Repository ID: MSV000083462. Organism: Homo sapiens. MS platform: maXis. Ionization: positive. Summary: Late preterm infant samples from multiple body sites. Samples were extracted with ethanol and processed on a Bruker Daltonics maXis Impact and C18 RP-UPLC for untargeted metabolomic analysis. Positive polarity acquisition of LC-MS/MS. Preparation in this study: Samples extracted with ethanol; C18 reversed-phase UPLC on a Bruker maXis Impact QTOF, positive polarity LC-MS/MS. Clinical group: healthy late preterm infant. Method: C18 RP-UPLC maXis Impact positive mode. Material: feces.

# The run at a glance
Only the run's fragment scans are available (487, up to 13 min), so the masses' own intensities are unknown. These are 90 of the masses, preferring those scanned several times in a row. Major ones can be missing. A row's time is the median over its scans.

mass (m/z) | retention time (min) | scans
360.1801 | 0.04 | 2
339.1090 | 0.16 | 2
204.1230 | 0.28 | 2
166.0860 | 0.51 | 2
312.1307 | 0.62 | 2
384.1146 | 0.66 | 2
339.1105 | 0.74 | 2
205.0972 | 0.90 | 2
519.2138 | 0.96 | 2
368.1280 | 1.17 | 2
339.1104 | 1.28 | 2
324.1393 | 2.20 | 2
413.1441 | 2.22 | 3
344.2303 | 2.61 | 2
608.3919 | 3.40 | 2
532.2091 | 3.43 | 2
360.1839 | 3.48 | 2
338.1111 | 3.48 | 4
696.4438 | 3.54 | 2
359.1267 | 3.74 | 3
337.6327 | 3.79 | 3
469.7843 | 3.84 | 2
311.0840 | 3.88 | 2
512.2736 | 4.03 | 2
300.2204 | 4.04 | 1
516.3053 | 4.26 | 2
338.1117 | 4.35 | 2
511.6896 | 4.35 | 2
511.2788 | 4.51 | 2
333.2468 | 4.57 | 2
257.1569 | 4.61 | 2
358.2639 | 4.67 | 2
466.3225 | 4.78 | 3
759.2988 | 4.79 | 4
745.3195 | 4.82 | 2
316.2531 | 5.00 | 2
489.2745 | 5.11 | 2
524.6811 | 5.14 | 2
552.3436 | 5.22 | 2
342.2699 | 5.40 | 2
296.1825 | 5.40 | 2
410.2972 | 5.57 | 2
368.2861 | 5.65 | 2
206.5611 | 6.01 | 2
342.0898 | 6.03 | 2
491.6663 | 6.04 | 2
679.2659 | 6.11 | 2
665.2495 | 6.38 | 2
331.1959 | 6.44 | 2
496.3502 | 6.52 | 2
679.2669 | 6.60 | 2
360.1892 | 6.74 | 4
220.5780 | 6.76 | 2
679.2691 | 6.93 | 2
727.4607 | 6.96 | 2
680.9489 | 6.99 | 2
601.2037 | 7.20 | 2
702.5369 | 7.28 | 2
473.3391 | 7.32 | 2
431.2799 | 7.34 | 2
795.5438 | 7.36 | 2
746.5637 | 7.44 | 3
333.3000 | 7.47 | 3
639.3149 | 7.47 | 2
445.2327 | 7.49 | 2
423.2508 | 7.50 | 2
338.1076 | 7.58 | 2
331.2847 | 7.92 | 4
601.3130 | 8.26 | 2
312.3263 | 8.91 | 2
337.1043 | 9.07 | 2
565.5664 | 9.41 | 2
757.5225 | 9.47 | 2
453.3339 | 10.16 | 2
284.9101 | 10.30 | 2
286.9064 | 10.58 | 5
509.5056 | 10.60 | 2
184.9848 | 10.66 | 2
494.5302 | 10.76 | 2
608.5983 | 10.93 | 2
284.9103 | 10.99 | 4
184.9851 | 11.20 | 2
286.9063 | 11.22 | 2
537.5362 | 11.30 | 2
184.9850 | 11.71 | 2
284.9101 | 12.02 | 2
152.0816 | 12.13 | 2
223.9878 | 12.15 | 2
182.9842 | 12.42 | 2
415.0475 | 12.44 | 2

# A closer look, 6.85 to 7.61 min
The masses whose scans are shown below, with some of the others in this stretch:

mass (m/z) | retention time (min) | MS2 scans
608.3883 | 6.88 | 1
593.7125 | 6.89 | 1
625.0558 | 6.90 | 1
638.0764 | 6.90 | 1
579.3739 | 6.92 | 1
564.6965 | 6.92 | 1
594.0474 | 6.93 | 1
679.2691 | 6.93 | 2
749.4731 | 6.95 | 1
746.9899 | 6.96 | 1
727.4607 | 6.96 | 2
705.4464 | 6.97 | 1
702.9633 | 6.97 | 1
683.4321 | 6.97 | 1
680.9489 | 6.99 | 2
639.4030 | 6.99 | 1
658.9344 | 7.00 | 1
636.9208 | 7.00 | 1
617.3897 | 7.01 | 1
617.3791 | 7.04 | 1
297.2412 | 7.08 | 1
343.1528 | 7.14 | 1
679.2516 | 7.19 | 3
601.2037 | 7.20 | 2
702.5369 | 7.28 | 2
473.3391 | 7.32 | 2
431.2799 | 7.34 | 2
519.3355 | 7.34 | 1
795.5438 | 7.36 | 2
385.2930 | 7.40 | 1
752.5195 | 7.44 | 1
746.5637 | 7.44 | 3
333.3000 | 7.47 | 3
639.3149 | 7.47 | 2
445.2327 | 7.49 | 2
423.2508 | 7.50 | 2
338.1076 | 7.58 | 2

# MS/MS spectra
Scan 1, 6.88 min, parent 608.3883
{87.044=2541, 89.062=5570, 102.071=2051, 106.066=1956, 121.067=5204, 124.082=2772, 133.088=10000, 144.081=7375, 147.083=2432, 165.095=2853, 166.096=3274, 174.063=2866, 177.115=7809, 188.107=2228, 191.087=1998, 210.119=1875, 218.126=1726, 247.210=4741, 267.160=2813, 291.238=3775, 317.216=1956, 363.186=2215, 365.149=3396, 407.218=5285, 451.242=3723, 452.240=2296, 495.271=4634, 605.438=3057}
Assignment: Best ion formula, uncertain: C26H58NO14+. This scan alone may not settle the call.

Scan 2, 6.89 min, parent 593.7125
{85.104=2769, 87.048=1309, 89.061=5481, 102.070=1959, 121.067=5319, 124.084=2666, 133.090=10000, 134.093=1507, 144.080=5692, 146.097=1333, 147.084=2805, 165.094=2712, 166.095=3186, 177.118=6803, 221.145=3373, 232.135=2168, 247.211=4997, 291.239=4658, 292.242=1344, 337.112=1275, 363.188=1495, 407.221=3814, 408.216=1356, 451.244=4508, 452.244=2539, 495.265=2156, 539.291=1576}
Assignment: By mass alone: 146.097 C10H12N+, 89.061 C4H9O2+. Possible markers: 89.061 (polyethylene glycol unit). Formula: undetermined. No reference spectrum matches.

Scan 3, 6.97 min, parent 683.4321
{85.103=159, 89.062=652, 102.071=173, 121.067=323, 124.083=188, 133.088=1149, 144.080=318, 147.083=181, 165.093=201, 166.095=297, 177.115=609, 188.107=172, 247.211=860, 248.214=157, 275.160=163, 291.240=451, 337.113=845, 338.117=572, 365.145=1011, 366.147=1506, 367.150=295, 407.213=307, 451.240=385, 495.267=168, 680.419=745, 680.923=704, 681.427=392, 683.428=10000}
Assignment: Best ion formula, uncertain: C35H64NaO11+. This scan alone may not settle the call.

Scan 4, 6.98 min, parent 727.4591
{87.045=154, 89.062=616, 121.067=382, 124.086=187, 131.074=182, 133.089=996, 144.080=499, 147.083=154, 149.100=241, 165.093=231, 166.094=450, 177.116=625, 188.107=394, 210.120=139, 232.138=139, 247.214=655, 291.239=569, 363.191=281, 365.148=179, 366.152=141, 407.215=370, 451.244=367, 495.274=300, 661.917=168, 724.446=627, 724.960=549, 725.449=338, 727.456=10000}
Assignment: Best ion formula, uncertain: C37H68NaO12+. Another ion of the same compound would help confirm this.

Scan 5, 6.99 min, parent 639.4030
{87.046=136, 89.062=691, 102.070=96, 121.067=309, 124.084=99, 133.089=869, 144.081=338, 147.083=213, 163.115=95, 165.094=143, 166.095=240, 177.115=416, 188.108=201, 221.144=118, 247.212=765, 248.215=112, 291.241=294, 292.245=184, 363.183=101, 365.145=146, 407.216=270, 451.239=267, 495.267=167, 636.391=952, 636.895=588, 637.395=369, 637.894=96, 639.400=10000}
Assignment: By mass alone: 87.046 C4H7O2+. Formula: undetermined. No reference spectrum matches.

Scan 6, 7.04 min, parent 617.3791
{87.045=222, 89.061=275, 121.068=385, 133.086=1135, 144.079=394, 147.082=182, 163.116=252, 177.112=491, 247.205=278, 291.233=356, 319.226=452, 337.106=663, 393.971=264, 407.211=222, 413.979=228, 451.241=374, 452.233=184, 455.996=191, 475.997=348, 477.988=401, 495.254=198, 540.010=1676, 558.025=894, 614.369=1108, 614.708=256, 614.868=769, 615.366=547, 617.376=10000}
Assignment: By mass alone: 89.061 C4H9O2+, 87.045 C4H7O2+. Possible markers: 89.061 (polyethylene glycol unit). Formula: undetermined. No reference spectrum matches.

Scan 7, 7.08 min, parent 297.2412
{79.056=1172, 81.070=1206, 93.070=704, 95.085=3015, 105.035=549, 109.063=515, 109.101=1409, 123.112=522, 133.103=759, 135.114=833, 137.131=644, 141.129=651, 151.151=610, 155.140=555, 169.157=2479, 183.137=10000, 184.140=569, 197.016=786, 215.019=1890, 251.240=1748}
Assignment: Likely formula C18H32O3 ([M+H]+, ion C18H33O3+). Confidence 0.83.
Annotated peaks: 251.240: C17H31O+ (loss of CH2O2); 183.137: C11H19O2+; 141.129: C9H17O+; 133.103: C10H13+; 109.101: C8H13+; 109.063: C7H9O+; 105.035: C7H5O+; 95.085: C7H11+; 93.070: C7H9+; 81.070: C6H9+

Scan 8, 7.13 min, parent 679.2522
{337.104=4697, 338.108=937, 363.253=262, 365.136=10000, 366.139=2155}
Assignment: Ranked ion formulas (unconfirmed): C40H39O10+ 0.16. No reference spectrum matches.

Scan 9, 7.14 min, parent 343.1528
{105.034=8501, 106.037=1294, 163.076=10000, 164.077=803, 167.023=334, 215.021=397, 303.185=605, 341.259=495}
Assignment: Tentatively Di(propylene glycol) dibenzoate, CC(COCC(C)OC(=O)c1ccccc1)OC(=O)c1ccccc1 (C20H22O5, [M+H]+). Confidence 0.60. Likely class: Benzene and substituted derivatives.
Annotated peaks: 163.076: C10H11O2+; 105.034: C7H5O+
Chance of each structure for C20H22O5 [M+H]+: Di(propylene glycol) dibenzoate, CC(COCC(C)OC(=O)c1ccccc1)OC(=O)c1ccccc1, p=0.60; 2-(2-benzoyloxypropoxy)propyl benzoate, CC(COC(=O)c1ccccc1)OCC(C)OC(=O)c1ccccc1, p=0.11; 3-(3-benzoyloxypropoxy)propyl benzoate, O=C(OCCCOCCCOC(=O)c1ccccc1)c1ccccc1, p=0.10; 2-(1-benzoyloxypropan-2-yloxy)propyl benzoate, CC(COC(=O)c1ccccc1)OC(C)COC(=O)c1ccccc1, p=0.09; not listed, p=0.10

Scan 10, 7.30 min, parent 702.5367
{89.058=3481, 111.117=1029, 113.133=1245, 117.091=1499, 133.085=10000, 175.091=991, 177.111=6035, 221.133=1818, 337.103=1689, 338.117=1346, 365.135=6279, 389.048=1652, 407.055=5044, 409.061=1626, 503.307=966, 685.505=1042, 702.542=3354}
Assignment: Best ion formula, uncertain: C35H76NO12+. Confidence 0.63.
Annotated peaks: 702.542: precursor; 685.505: C35H73O12+ (loss of NH3); 503.307: C22H47O12+; 221.133: C17H17+; 177.111: C8H17O4+; 133.085: C6H13O3+; 117.091: C6H13O2+; 113.133: C8H17+; 111.117: C8H15+; 89.058: C4H9O2+
Chance of each structure for C35H72O12 [M+NH4]+: CCCCCCCCCCCCCOCCOCCOCCOCCOCCOCCOCCOCCOCCOCCOCCO, p=0.34; CC(C)CCCCCCCCCCOCCOCCOCCOCCOCCOCCOCCOCCOCCOCCOCCO, p=0.04; not listed, p=0.62

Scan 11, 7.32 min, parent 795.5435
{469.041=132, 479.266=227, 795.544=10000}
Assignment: Best ion formula, uncertain: C39H80NaO14+. Another ion of the same compound would help confirm this.

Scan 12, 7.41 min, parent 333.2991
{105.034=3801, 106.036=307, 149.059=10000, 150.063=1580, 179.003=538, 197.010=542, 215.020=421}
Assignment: Composition C19H41O4+; not identified further. This scan alone may not settle the call.

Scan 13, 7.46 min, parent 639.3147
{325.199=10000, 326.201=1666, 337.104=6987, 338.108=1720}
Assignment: Ranked ion formulas (unconfirmed): C36H47O10+ 0.11. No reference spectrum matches.

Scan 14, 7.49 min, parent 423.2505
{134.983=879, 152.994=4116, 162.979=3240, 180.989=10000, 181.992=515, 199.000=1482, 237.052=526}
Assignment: Tentatively dibutyl 2-dibutoxyphosphorylbutanedioate, CCCCOC(=O)CC(C(=O)OCCCC)P(=O)(OCCCC)OCCCC (C20H39O7P, [M+H]+). This scan alone may not settle the call. Confidence 0.58.
Annotated peaks: 237.052: C8H14O6P+; 199.000: C4H8O7P+; 180.989: C4H6O6P+; 162.979: C4H4O5P+; 152.994: C3H6O5P+; 134.983: C3H4O4P+
Chance of each structure for C20H39O7P [M+H]+: dibutyl 2-dibutoxyphosphorylbutanedioate, CCCCOC(=O)CC(C(=O)OCCCC)P(=O)(OCCCC)OCCCC, p=0.58; not listed, p=0.42

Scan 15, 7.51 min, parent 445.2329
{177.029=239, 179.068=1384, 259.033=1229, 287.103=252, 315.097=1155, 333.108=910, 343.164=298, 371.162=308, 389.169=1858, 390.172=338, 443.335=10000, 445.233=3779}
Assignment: Appears at about the same time as scan 14, and the two masses fit one molecule, C20H39O7P, as [M+H]+ there and [M+Na]+ here. The ion is then C20H39NaO7P+.

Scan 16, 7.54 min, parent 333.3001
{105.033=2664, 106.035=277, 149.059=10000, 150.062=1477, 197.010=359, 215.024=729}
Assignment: Best ion formula, uncertain: C19H41O4+. This scan alone may not settle the call.

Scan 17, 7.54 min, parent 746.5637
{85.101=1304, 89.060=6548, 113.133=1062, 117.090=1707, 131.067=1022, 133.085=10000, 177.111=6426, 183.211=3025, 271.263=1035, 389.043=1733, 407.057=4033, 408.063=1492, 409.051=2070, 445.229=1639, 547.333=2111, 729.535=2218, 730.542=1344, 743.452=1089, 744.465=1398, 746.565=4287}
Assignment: Likely formula C37H76O13 ([M+NH4]+, ion C37H80NO13+). Confidence 0.73.
Annotated peaks: 746.565: precursor; 729.535: C37H77O13+ (loss of NH3); 547.333: C24H51O13+; 271.263: C17H35O2+; 183.211: C13H27+; 177.111: C8H17O4+; 133.085: C6H13O3+; 117.090: C6H13O2+; 113.133: C8H17+; 89.060: C4H9O2+; 85.101: C6H13+
Chance of each structure for C37H76O13 [M+NH4]+: CCCCCCCCCCCCCOCCOCCOCCOCCOCCOCCOCCOCCOCCOCCOCCOCCO, p=0.29; CC(C)CCCCCCCCCCOCCOCCOCCOCCOCCOCCOCCOCCOCCOCCOCCOCCO, p=0.04; not listed, p=0.67

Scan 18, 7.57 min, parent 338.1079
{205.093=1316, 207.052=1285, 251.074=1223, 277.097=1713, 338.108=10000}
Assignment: Best ion formula, uncertain: C18H18NaO5+. The selected precursor is its M+1 isotope peak.

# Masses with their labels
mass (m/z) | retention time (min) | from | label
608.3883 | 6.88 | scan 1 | tentatively C26H58NO14+
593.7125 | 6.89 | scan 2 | unassigned
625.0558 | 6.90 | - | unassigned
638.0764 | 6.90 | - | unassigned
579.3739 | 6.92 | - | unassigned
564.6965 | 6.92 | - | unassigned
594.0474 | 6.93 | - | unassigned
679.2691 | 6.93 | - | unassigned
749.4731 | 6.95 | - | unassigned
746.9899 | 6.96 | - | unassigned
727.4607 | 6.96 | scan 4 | tentatively C37H68NaO12+
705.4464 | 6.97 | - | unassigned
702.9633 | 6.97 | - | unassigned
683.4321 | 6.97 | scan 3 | tentatively C35H64NaO11+
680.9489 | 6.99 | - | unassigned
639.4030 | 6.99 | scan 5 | unassigned
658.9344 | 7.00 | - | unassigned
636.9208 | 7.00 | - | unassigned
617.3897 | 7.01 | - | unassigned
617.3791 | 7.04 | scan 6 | unassigned
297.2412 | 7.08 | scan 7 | probably C18H32O3 [M+H]+
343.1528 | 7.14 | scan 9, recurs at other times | tentatively Di(propylene glycol) dibenzoate, C20H22O5 [M+H]+, usually a lab contaminant (perhaps background, or a peak's tail)
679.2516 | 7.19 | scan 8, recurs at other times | unassigned (perhaps background, or a peak's tail)
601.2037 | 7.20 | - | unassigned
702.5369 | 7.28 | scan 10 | tentatively C35H76NO12+
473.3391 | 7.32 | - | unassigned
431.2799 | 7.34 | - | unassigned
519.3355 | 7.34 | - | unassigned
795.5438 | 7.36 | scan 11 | tentatively C39H80NaO14+
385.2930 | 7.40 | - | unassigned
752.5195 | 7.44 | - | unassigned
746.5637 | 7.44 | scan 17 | probably C37H76O13 [M+NH4]+
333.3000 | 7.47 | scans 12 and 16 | probably C19H41O4+
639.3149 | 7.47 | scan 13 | unassigned
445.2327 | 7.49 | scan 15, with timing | probably [M+Na]+ of the molecule that gives 423.2508 (tentatively dibutyl 2-dibutoxyphosphorylbutanedioate), usually a lab contaminant
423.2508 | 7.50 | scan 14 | tentatively dibutyl 2-dibutoxyphosphorylbutanedioate, C20H39O7P [M+H]+, usually a lab contaminant
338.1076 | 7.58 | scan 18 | perhaps an isotope peak of C18H18NaO5+

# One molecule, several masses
- At 7.50 min, 2 masses probably come from one molecule, tentatively dibutyl 2-dibutoxyphosphorylbutanedioate (C20H39O7P), usually a lab contaminant: 423.2508 [M+H]+ and 445.2327 [M+Na]+.